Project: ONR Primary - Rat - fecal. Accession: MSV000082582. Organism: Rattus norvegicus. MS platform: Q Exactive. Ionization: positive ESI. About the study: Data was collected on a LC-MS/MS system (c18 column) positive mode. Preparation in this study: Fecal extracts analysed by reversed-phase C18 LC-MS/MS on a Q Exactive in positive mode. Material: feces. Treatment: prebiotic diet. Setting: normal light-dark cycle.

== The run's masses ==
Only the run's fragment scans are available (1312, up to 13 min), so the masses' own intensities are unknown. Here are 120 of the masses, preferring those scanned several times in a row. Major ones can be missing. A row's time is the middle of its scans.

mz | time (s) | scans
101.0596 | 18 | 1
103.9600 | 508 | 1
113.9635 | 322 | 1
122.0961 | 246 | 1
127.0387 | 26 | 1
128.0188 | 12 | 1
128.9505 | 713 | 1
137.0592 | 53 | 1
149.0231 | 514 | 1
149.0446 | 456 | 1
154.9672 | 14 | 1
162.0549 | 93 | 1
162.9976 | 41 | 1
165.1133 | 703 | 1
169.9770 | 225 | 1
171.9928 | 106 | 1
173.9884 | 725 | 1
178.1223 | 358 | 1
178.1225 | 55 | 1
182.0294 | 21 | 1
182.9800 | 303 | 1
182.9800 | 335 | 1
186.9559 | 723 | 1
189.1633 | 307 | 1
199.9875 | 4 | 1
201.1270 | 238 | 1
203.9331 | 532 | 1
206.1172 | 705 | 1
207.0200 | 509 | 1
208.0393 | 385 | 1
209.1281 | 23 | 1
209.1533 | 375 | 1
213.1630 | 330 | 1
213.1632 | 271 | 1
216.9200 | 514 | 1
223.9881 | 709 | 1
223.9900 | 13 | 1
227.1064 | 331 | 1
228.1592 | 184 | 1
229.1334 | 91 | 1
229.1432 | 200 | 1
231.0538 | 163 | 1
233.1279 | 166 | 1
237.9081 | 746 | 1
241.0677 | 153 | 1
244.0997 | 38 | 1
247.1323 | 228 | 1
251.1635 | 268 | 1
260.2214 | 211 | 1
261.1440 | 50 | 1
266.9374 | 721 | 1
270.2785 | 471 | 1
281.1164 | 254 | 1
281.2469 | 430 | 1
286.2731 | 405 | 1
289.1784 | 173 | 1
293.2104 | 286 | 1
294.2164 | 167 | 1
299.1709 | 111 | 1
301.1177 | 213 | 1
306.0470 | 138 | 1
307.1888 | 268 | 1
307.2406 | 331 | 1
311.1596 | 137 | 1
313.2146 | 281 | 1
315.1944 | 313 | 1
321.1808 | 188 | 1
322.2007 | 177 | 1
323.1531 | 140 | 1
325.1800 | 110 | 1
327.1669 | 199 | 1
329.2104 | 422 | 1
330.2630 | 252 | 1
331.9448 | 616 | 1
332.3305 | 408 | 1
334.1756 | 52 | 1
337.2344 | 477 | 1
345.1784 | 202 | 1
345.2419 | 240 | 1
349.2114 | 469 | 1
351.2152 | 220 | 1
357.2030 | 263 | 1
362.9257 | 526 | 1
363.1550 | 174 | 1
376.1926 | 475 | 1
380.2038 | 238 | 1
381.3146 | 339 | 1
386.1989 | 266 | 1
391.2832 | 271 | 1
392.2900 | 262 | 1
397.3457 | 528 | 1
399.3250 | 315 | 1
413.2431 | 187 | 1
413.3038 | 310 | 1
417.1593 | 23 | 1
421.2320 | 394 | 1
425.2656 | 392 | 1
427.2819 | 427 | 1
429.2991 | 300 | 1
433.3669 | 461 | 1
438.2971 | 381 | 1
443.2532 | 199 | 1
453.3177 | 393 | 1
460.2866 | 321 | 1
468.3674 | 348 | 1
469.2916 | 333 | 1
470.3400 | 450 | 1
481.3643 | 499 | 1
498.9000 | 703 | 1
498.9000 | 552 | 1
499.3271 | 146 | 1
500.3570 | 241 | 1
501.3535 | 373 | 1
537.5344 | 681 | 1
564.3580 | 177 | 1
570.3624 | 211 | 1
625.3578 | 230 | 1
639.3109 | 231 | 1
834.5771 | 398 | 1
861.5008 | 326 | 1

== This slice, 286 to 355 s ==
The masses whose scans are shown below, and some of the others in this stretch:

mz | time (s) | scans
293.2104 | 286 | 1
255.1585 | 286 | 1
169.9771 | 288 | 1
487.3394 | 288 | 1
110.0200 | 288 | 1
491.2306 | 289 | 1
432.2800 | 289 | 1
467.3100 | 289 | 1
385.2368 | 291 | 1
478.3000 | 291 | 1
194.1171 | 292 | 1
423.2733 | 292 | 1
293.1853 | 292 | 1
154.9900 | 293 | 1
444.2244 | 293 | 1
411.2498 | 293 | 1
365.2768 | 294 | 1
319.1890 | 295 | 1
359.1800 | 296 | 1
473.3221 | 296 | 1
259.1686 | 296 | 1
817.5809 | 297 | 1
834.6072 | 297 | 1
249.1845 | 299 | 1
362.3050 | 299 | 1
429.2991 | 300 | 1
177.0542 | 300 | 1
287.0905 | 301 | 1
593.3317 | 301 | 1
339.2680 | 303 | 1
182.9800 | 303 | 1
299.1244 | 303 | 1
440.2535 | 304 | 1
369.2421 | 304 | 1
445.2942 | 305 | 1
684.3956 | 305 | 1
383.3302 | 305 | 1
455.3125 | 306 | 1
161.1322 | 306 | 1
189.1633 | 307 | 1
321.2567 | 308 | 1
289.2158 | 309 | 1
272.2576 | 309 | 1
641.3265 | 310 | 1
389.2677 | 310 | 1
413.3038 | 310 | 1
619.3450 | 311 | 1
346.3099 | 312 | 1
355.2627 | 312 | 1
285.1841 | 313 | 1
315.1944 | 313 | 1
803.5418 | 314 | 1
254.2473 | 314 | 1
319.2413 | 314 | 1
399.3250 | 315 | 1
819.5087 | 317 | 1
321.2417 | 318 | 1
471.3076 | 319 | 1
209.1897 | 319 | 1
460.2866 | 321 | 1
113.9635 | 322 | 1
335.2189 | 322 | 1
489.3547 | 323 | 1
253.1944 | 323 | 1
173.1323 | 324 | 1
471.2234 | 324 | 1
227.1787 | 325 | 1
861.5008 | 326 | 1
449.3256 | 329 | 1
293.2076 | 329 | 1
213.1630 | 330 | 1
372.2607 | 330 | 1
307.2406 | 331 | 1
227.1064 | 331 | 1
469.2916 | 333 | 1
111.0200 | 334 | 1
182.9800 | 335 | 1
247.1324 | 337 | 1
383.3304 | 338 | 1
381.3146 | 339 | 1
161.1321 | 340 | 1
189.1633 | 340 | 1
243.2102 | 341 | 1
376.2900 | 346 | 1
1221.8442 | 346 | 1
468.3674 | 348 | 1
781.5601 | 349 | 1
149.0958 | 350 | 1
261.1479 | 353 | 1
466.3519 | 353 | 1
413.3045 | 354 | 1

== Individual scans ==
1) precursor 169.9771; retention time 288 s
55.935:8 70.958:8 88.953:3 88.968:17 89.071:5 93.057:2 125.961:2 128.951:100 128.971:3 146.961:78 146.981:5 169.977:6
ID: Likely inorganic or metal-containing ion.

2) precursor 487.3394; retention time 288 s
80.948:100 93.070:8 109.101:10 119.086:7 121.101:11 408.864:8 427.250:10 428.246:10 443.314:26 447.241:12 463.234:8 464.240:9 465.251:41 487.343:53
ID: Tentative composition C30H47O5+. This scan alone may not settle the call.

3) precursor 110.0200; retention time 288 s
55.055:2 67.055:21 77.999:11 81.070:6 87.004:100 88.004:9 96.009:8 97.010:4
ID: No formula scored well. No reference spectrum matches.

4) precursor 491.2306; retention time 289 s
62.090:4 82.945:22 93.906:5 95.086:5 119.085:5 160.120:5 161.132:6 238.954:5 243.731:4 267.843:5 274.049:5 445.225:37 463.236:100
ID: Losses from the precursor: CO to 463.236, CH2O2 to 445.225. Small ions: 161.132 C12H17+, 95.086 C7H11+. No formula scored well. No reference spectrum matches.

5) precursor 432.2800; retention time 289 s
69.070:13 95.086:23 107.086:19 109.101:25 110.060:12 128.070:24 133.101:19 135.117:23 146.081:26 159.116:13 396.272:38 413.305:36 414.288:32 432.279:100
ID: Small ions: 159.116 C12H15+, 146.081 C6H12NO3+, 135.117 C10H15+, 133.101 C10H13+, 128.070 C6H10NO2+, 110.060 C6H8NO+, 109.101 C8H13+, 107.086 C8H11+, 95.086 C7H11+, 69.070 C5H9+. No formula scored well. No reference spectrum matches.

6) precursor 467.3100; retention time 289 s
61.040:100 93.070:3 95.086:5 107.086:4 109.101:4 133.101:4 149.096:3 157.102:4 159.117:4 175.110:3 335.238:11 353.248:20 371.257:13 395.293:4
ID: Small ions: 95.086 C7H11+. Formula candidates: C25H43N2O6+ 0.34. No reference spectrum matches.

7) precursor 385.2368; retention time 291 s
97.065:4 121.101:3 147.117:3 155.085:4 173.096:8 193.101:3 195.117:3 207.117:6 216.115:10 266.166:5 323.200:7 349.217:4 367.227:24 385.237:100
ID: Ion formula C24H33O4+; adduct and structure open.
Assigned peaks:
- 385.237 C24H33O4+ precursor
- 367.227 C24H31O3+ (loss of H2O)
- 349.217 C24H29O2+ (loss of 2 H2O)
- 323.200 C22H27O2+ (loss of C2H6O2)
- 266.166 C19H22O+•
- 216.115 C14H16O2+•
- 207.117 C16H15+
- 195.117 C15H15+
- 193.101 C15H13+
- 173.096 C12H13O+
- 155.085 C12H11+
- 147.117 C11H15+
- 121.101 C9H13+
- 97.065 C6H9O+

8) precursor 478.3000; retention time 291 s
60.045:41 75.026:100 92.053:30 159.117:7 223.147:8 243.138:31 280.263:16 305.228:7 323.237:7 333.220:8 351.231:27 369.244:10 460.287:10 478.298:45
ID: C27H44NO4S+; most likely C27H43NO4S as [M+H]+. No structure assigned. This scan alone may not settle the call.
Possible structures for C27H43NO4S [M+H]+ (probability):
- CSCCNC(=O)CCC(C)C1CCC2C3C(=O)CC4CC(O)CCC4(C)C3CC(=O)C12C (in silico) 10%
- something else 90%
Assigned peaks:
- 478.298 C27H44NO4S+ precursor
- 460.287 C27H42NO3S+ (loss of H2O)
- 351.231 C24H31O2+
- 333.220 C24H29O+
- 323.237 C23H31O+
- 280.263 C18H34NO+
- 243.138 C16H19O2+
- 223.147 C17H19+
- 159.117 C12H15+
- 92.053 C3H10NS+
- 75.026 C3H7S+
- 60.045 C2H6NO+

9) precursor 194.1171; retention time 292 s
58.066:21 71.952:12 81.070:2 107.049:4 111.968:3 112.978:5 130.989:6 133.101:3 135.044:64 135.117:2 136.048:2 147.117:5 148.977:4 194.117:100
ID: C11H16NO2+; most likely C11H16NO2 as [M]+. No structure assigned.
Possible structures for C11H16NO2 [M]+ (probability):
- (4-carboxyphenyl)methyl-trimethylazanium, C[N+](C)(C)Cc1ccc(C(=O)O)cc1 48%
- (3-carboxyphenyl)methyl-trimethylazanium, C[N+](C)(C)Cc1cccc(C(=O)O)c1 3%
- something else 49%
Assigned peaks:
- 194.117 C11H16NO2+ precursor
- 135.044 C8H7O2+ (loss of C3H9N)
- 133.101 C10H13+ (loss of CH3NO2)
- 107.049 C7H7O+ (loss of C4H9NO)
- 58.066 C3H8N+

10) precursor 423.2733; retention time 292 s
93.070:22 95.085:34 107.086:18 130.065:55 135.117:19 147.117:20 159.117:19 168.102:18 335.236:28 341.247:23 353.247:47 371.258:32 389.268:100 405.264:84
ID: C24H39O6+; most likely C24H38O6 as [M+H]+. No structure assigned. This scan alone may not settle the call.
Assigned peaks:
- 405.264 C24H37O5+ (loss of H2O)
- 341.247 C23H33O2+
- 159.117 C12H15+
- 147.117 C11H15+
- 135.117 C10H15+
- 107.086 C8H11+
- 95.085 C7H11+
- 93.070 C7H9+

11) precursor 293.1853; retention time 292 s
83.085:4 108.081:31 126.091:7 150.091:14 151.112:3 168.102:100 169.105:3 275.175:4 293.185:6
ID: Ion formula C16H25N2O3+; adduct and structure open.
Assigned peaks:
- 293.185 C16H25N2O3+ precursor
- 275.175 C16H23N2O2+ (loss of H2O)
- 168.102 C9H14NO2+
- 150.091 C9H12NO+
- 126.091 C7H12NO+
- 108.081 C7H10N+
- 83.085 C6H11+

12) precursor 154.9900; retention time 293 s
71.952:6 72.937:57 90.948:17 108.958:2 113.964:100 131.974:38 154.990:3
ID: Likely inorganic or metal-containing ion.

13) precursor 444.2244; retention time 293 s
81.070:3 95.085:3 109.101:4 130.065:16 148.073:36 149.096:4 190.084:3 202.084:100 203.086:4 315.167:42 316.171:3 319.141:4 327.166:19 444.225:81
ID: Tentative composition C25H31N3NaO3+. Likely class: Indoles and derivatives.
Assigned peaks:
- 444.225 C25H31N3NaO3+ precursor
- 319.141 C18H20N2NaO2+
- 315.167 C16H24N2NaO3+
- 202.084 C10H13NNaO2+
- 148.073 C7H11NNaO+
- 130.065 C9H8N+

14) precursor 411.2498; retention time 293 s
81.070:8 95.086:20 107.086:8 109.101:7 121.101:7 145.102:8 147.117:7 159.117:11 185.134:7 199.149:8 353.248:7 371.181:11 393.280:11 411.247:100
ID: Small ions: 159.117 C12H15+, 147.117 C11H15+, 145.102 C11H13+, 121.101 C9H13+, 109.101 C8H13+, 107.086 C8H11+, 95.086 C7H11+, 81.070 C6H9+. No formula scored well. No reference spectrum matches.

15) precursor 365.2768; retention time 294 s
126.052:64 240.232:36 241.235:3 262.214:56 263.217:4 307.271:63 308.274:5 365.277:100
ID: Lauramidopropyl betaine, CCCCCCCCCCCC(=O)NCCC[N+](C)(C)CC(=O)[O-] or a close isomer (C19H38N2O3, [M+Na]+). Likely class: Carboxylic acids and derivatives.
Assigned peaks:
- 365.277 C19H38N2NaO3+ precursor
- 307.271 C17H36N2NaO+ (loss of C2H2O2)
- 262.214 C15H29NNaO+
- 240.232 C15H30NO+
- 126.052 C4H9NNaO2+

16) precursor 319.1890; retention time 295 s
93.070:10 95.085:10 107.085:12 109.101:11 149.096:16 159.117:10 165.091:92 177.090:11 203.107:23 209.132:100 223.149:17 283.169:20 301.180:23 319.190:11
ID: Ion formula C19H27O4+; adduct and structure open.
Assigned peaks:
- 319.190 C19H27O4+ precursor
- 301.180 C19H25O3+ (loss of H2O)
- 283.169 C19H23O2+ (loss of 2 H2O)
- 223.149 C17H19+
- 209.132 C16H17+
- 203.107 C13H15O2+
- 177.090 C11H13O2+
- 165.091 C10H13O2+
- 159.117 C12H15+
- 149.096 C10H13O+
- 109.101 C8H13+
- 107.085 C8H11+
- 95.085 C7H11+
- 93.070 C7H9+

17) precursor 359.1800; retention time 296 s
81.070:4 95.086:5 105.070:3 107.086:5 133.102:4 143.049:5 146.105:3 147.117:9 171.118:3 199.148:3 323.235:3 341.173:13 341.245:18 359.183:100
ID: Small ions: 147.117 C11H15+, 133.102 C10H13+, 107.086 C8H11+, 105.070 C8H9+, 95.086 C7H11+, 81.070 C6H9+. No formula scored well. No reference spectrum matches.

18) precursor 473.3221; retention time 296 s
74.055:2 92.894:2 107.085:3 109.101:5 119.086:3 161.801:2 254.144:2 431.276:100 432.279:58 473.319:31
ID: Tentative composition C27H46NaO5+. This scan alone may not settle the call.
Assigned peaks:
- 473.319 C27H46NaO5+ precursor
- 431.276 C24H40NaO5+ (loss of C3H6)
- 109.101 C8H13+

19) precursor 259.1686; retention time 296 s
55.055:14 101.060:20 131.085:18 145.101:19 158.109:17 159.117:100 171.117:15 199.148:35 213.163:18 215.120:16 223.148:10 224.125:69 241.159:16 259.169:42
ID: Ion formula C17H23O2+; adduct and structure open.
Assigned peaks:
- 259.169 C17H23O2+ precursor
- 241.159 C17H21O+ (loss of H2O)
- 223.148 C17H19+ (loss of 2 H2O)
- 213.163 C16H21+ (loss of CH2O2)
- 199.148 C15H19+ (loss of C2H4O2)
- 171.117 C13H15+ (loss of C4H8O2)
- 159.117 C12H15+
- 158.109 C12H14+•
- 145.101 C11H13+
- 131.085 C10H11+
- 101.060 C5H9O2+
- 55.055 C4H7+

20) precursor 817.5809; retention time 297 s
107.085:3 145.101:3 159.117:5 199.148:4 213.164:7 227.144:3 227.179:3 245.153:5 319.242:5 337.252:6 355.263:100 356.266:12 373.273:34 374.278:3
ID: Ion formula C48H81O10+; adduct and structure open. Likely class: Steroids and steroid derivatives.
Assigned peaks:
- 373.273 C24H37O3+
- 355.263 C24H35O2+
- 337.252 C24H33O+
- 319.242 C24H31+
- 245.153 C16H21O2+
- 213.164 C16H21+
- 199.148 C15H19+
- 159.117 C12H15+

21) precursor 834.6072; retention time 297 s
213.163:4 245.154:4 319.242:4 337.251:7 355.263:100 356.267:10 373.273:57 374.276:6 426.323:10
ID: Ion formula C48H84NO10+; adduct and structure open.
Assigned peaks:
- 426.323 C24H44NO5+
- 373.273 C24H37O3+
- 355.263 C24H35O2+

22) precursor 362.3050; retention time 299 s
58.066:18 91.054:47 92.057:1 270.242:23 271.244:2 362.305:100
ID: Likely C[N+](C)(CCCCCCCCCCCCCC(=O)O)Cc1ccccc1 or a close isomer (C23H40NO2, [M]+).
Assigned peaks:
- 362.305 C23H40NO2+ precursor
- 270.242 C16H32NO2+ (loss of C7H8)
- 91.054 C7H7+
- 58.066 C3H8N+

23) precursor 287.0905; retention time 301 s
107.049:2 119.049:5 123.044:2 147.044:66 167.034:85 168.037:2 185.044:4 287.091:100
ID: Likely Sakuranetin, COc1cc(O)c2c(c1)OC(c1ccc(O)cc1)CC2=O (C16H14O5, [M+H]+). Likely class: Flavonoids.
Possible structures for C16H14O5 [M+H]+ (probability):
- Sakuranetin, COc1cc(O)c2c(c1)OC(c1ccc(O)cc1)CC2=O 74%
- something else 26%
Assigned peaks:
- 287.091 C16H15O5+ precursor
- 185.044 C8H9O5+
- 167.034 C8H7O4+
- 147.044 C9H7O2+
- 119.049 C8H7O+

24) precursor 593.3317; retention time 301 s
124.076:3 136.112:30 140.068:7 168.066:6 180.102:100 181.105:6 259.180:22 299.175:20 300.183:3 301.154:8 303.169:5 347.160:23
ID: Tentatively Urobilinogen, CCC1=C(C)C(Cc2[nH]c(Cc3[nH]c(CC4NC(=O)C(C)=C4CC)c(C)c3CCC(=O)O)c(CCC(=O)O)c2C)NC1=O (C33H44N4O6, [M+H]+). Likely class: Tetrapyrroles and derivatives.
Possible structures for C33H44N4O6 [M+H]+ (probability):
- Urobilinogen, CCC1=C(C)C(Cc2[nH]c(Cc3[nH]c(CC4NC(=O)C(C)=C4CC)c(C)c3CCC(=O)O)c(CCC(=O)O)c2C)NC1=O 61%
- CCC1=C(C)C(Cc2[nH]c(Cc3[nH]c(CC4NC(=O)C(CC)=C4C)c(C)c3CCC(=O)O)c(CCC(=O)O)c2C)NC1=O 8%
- something else 31%
Assigned peaks:
- 347.160 C18H23N2O5+
- 301.154 C17H21N2O3+
- 299.175 C18H23N2O2+
- 259.180 C16H23N2O+
- 180.102 C10H14NO2+
- 168.066 C8H10NO3+
- 136.112 C9H14N+

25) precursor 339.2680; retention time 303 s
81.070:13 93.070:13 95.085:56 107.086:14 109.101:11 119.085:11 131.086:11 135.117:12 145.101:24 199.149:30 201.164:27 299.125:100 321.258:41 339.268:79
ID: Ion formula C24H35O+; adduct and structure open. This scan alone may not settle the call.
Possible structures for C24H38O3 [M+H-2H2O]+ (probability):
- CC(CCC=O)C1CCC2C3C(=O)CC4CC(O)CCC4(C)C3CCC12C 7%
- CC(CCC=O)C1CCC2C3CCC4CC(O)CCC4(C)C3CC(=O)C12C 3%
- CC(CCC(=O)O)C1CCC2C3C(=O)CC4CCCCC4(C)C3CCC12C 3%
- something else 87%
Assigned peaks:
- 339.268 C24H35O+ precursor
- 321.258 C24H33+ (loss of H2O)
- 201.164 C15H21+
- 199.149 C15H19+
- 145.101 C11H13+
- 135.117 C10H15+
- 131.086 C10H11+
- 119.085 C9H11+
- 109.101 C8H13+
- 107.086 C8H11+
- 95.085 C7H11+
- 93.070 C7H9+
- 81.070 C6H9+

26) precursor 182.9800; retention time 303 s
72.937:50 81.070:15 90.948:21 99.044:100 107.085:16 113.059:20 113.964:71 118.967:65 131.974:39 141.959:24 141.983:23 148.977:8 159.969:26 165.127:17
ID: Likely inorganic or metal-containing ion. This scan alone may not settle the call.

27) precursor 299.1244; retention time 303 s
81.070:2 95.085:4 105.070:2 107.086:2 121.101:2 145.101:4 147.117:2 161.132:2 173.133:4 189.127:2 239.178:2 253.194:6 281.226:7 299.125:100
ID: C16H20NaO4+; most likely C16H20O4 as [M+Na]+. No structure assigned.
Assigned peaks:
- 299.125 C16H20NaO4+ precursor
- 189.127 C13H17O+
- 173.133 C13H17+
- 161.132 C12H17+
- 147.117 C11H15+
- 145.101 C11H13+
- 121.101 C9H13+
- 107.086 C8H11+
- 105.070 C8H9+
- 95.085 C7H11+
- 81.070 C6H9+

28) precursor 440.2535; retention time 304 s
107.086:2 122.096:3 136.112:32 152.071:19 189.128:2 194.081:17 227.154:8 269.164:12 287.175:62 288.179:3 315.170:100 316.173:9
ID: Formula candidates: C25H34N3O4+ 0.71. The first would be C25H33N3O4 as [M+H]+. If C25H34N3O4+: assigned product ions: 315.170 C18H23N2O3+, 287.175 C17H23N2O2+, 269.164 C17H21N2O+, 227.154 C15H19N2+, 194.081 C10H12NO3+, 152.071 C8H10NO2+, 136.112 C9H14N+. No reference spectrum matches.

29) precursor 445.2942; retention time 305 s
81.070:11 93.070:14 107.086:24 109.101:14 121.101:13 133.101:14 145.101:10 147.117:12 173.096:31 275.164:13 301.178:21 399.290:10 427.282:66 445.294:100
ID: Ion formula C27H41O5+; adduct and structure open.
Possible structures for C27H40O5 [M+H]+ (probability):
- CC1COC2(OC3CC4C5CC(=O)C6CC(O)CCC6(C)C5CCC4(C)C3C2C)C(=O)C1 7%
- CC(CCCC(C)C1CCC2C3=CC(=O)C4(O)CC(=O)CCC4(C)C3CCC21C)C(=O)O 3%
- something else 90%
Assigned peaks:
- 445.294 C27H41O5+ precursor
- 399.290 C26H39O3+ (loss of CH2O2)
- 275.164 C17H23O3+
- 173.096 C12H13O+
- 147.117 C11H15+
- 145.101 C11H13+
- 133.101 C10H13+
- 121.101 C9H13+
- 109.101 C8H13+
- 107.086 C8H11+
- 93.070 C7H9+
- 81.070 C6H9+

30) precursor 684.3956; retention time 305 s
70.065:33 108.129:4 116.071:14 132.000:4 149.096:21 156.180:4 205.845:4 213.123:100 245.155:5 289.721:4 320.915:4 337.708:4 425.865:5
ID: Small ions: 149.096 C10H13O+, 116.071 C5H10NO2+, 70.065 C4H8N+. No formula scored well. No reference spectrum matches.

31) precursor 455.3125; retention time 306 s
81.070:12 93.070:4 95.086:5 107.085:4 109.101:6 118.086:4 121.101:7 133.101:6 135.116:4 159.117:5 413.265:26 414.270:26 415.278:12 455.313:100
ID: Losses from the precursor: C3H6 to 413.265. Small ions: 159.117 C12H15+, 133.101 C10H13+, 121.101 C9H13+, 118.086 C5H12NO2+, 109.101 C8H13+, 107.085 C8H11+, 95.086 C7H11+, 93.070 C7H9+, 81.070 C6H9+. No formula scored well. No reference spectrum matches.

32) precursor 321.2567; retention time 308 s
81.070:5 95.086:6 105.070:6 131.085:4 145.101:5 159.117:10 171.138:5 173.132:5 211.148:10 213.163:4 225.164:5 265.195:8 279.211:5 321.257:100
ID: Tentative composition C24H33+. This scan alone may not settle the call.
Possible structures for C24H36O2 [M+H-2H2O]+ (probability):
- CC12CCC(O)CC1=CC(O)C1C2CCC2(C)C(C3=CCCC3)CCC12 26%
- CC#CC(C)(O)C1CCC2C3CC=C4CC(O)CCC4(C)C3CCC21C 5%
- CC12CCC(C3=CCCC3)CC1=CC(O)C1C2CCC2(C)C(O)CCC12 5%
- C=CCC1(O)CC2C3CC=C4CC(O)CCC4(C)C3CCC2(C)C1=CC 3%
- something else 61%
Assigned peaks:
- 321.257 C24H33+ precursor
- 279.211 C21H27+ (loss of C3H6)
- 265.195 C20H25+ (loss of C4H8)
- 225.164 C17H21+ (loss of C7H12)
- 213.163 C16H21+
- 211.148 C16H19+
- 173.132 C13H17+
- 159.117 C12H15+
- 145.101 C11H13+
- 131.085 C10H11+
- 105.070 C8H9+
- 95.086 C7H11+
- 81.070 C6H9+

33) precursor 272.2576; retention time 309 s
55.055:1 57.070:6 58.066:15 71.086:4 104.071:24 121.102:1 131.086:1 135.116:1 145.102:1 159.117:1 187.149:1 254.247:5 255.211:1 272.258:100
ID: Likely 2-(Dodecyldimethylammonio)acetate, CCCCCCCCCCCC[N+](C)(C)CC(=O)[O-] or a close isomer (C16H33NO2, [M+H]+). Likely class: Carboxylic acids and derivatives.
Assigned peaks:
- 272.258 C16H34NO2+ precursor
- 254.247 C16H32NO+ (loss of H2O)
- 104.071 C4H10NO2+
- 71.086 C5H11+
- 58.066 C3H8N+
- 57.070 C4H9+

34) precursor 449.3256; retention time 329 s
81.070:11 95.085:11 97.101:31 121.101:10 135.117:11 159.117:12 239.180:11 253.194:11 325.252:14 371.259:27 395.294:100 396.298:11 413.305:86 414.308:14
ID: Ion formula C27H45O5+; adduct and structure open.
Assigned peaks:
- 413.305 C27H41O3+ (loss of 2 H2O)
- 395.294 C27H39O2+ (loss of 3 H2O)
- 371.259 C24H35O3+
- 239.180 C18H23+
- 159.117 C12H15+
- 135.117 C10H15+
- 121.101 C9H13+
- 97.101 C7H13+
- 95.085 C7H11+
- 81.070 C6H9+

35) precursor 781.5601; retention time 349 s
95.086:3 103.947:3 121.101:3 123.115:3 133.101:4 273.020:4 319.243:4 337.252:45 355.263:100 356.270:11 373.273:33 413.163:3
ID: Ion formula C48H77O8+; adduct and structure open. Likely class: Steroids and steroid derivatives.
Assigned peaks:
- 373.273 C24H37O3+
- 356.270 C24H36O2+•
- 355.263 C24H35O2+
- 337.252 C24H33O+

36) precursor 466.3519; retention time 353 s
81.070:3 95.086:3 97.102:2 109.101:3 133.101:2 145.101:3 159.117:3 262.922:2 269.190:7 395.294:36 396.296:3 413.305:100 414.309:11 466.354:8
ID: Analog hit: trihydroxycholestanoic acid | CC(CCCC(C)C1CCC2C3C(O)CC4CC(O)CCC4(C)C3CC(O)C12C)C(=O)O | [M+NH4]+ | delta -2.0157 | -H2. So [M+NH4]+ of C27H44O5. Treat the relationship as a lead only.
Assigned peaks:
- 466.354 C27H48NO5+ precursor
- 413.305 C27H41O3+ (loss of 2 H2O + NH3)
- 395.294 C27H39O2+
- 159.117 C12H15+
- 145.101 C11H13+
- 133.101 C10H13+
- 109.101 C8H13+
- 97.102 C7H13+
- 95.086 C7H11+
- 81.070 C6H9+

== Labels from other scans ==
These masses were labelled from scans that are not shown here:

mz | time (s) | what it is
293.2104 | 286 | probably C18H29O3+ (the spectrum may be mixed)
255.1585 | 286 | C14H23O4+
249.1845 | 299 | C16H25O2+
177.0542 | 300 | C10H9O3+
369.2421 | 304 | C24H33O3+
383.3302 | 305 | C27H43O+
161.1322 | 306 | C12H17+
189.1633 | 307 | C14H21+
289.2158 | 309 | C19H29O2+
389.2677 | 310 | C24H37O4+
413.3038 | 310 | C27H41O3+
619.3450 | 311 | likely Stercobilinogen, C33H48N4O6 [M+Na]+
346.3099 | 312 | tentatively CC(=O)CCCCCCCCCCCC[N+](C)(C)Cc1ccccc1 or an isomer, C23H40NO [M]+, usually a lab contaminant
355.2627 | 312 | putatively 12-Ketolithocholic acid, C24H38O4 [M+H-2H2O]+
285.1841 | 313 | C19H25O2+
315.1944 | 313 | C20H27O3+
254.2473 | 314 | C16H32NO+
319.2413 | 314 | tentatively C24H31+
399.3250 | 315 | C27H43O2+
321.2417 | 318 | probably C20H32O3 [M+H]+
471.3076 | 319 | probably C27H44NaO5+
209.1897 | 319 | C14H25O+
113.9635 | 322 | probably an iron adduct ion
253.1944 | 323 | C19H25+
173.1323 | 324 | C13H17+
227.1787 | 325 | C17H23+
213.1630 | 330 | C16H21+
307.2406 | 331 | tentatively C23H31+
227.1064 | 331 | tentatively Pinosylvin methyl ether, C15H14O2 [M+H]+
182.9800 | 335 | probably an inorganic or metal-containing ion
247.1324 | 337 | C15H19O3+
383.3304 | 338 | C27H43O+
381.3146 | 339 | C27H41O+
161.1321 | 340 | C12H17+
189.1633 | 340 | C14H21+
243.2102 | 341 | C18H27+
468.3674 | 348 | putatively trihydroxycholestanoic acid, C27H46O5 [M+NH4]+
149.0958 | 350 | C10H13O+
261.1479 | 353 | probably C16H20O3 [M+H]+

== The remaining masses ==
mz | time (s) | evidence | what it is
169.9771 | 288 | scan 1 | probably an inorganic or metal-containing ion
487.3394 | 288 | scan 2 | tentatively C30H47O5+
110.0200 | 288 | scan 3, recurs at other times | unassigned (perhaps background, or a peak's tail)
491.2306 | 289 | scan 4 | unassigned
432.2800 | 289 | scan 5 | unassigned
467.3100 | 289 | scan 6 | unassigned
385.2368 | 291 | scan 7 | C24H33O4+
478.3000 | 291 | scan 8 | probably C27H43NO4S [M+H]+
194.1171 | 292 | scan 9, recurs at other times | probably C11H16NO2 [M]+ (perhaps background, or a peak's tail)
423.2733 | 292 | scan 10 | probably C24H38O6 [M+H]+
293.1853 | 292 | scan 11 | C16H25N2O3+
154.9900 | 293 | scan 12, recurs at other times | probably an inorganic or metal-containing ion (perhaps background, or a peak's tail)
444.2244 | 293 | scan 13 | tentatively C25H31N3NaO3+
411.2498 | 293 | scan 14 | unassigned
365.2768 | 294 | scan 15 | Lauramidopropyl betaine or an isomer, C19H38N2O3 [M+Na]+, usually a lab contaminant
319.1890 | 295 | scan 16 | C19H27O4+
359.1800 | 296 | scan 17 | unassigned
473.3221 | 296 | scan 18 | tentatively C27H46NaO5+
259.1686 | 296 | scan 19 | C17H23O2+
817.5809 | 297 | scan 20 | C48H81O10+
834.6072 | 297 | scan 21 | C48H84NO10+
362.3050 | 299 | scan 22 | likely C[N+](C)(CCCCCCCCCCCCCC(=O)O)Cc1ccccc1 or an isomer, C23H40NO2 [M]+
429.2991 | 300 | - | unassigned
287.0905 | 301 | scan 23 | likely Sakuranetin, C16H14O5 [M+H]+
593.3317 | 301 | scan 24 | tentatively Urobilinogen, C33H44N4O6 [M+H]+
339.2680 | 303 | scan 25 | probably C24H35O+
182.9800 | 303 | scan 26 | probably an inorganic or metal-containing ion
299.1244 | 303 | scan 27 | probably C16H20O4 [M+Na]+
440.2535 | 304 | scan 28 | unassigned
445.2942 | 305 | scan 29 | C27H41O5+
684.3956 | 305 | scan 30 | unassigned
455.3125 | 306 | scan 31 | unassigned
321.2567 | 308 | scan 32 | tentatively C24H33+
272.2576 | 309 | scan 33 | likely 2-(Dodecyldimethylammonio)acetate or an isomer, C16H33NO2 [M+H]+, usually a lab contaminant
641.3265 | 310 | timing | probably [M+2Na-H]+ of the molecule that gives 619.3450 (likely Stercobilinogen)
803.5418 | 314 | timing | probably [2M+Na]+ of the molecule that gives 355.2627 (putatively 12-Ketolithocholic acid)
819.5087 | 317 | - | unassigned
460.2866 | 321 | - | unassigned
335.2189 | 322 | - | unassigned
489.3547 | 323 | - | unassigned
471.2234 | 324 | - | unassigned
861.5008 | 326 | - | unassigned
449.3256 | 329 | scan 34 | C27H45O5+
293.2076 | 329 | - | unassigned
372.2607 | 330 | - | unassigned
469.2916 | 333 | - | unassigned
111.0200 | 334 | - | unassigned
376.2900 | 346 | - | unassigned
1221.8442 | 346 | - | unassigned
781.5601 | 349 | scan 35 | C48H77O8+
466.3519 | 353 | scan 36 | probably C27H44O5 [M+NH4]+
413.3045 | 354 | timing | probably [M+H-2H2O]+ of the molecule that gives 466.3519 (C27H44O5)

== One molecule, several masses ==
- At 311 s, 2 masses probably come from one molecule, likely Stercobilinogen (C33H48N4O6): 619.3450 [M+Na]+ and 641.3265 [M+2Na-H]+.
- At 312 s, 2 masses probably come from one molecule, putatively 12-Ketolithocholic acid (C24H38O4): 355.2627 [M+H-2H2O]+ and 803.5418 [2M+Na]+.
- At 353 s, 2 masses probably come from one molecule, C27H44O5: 466.3519 [M+NH4]+ and 413.3045 [M+H-2H2O]+.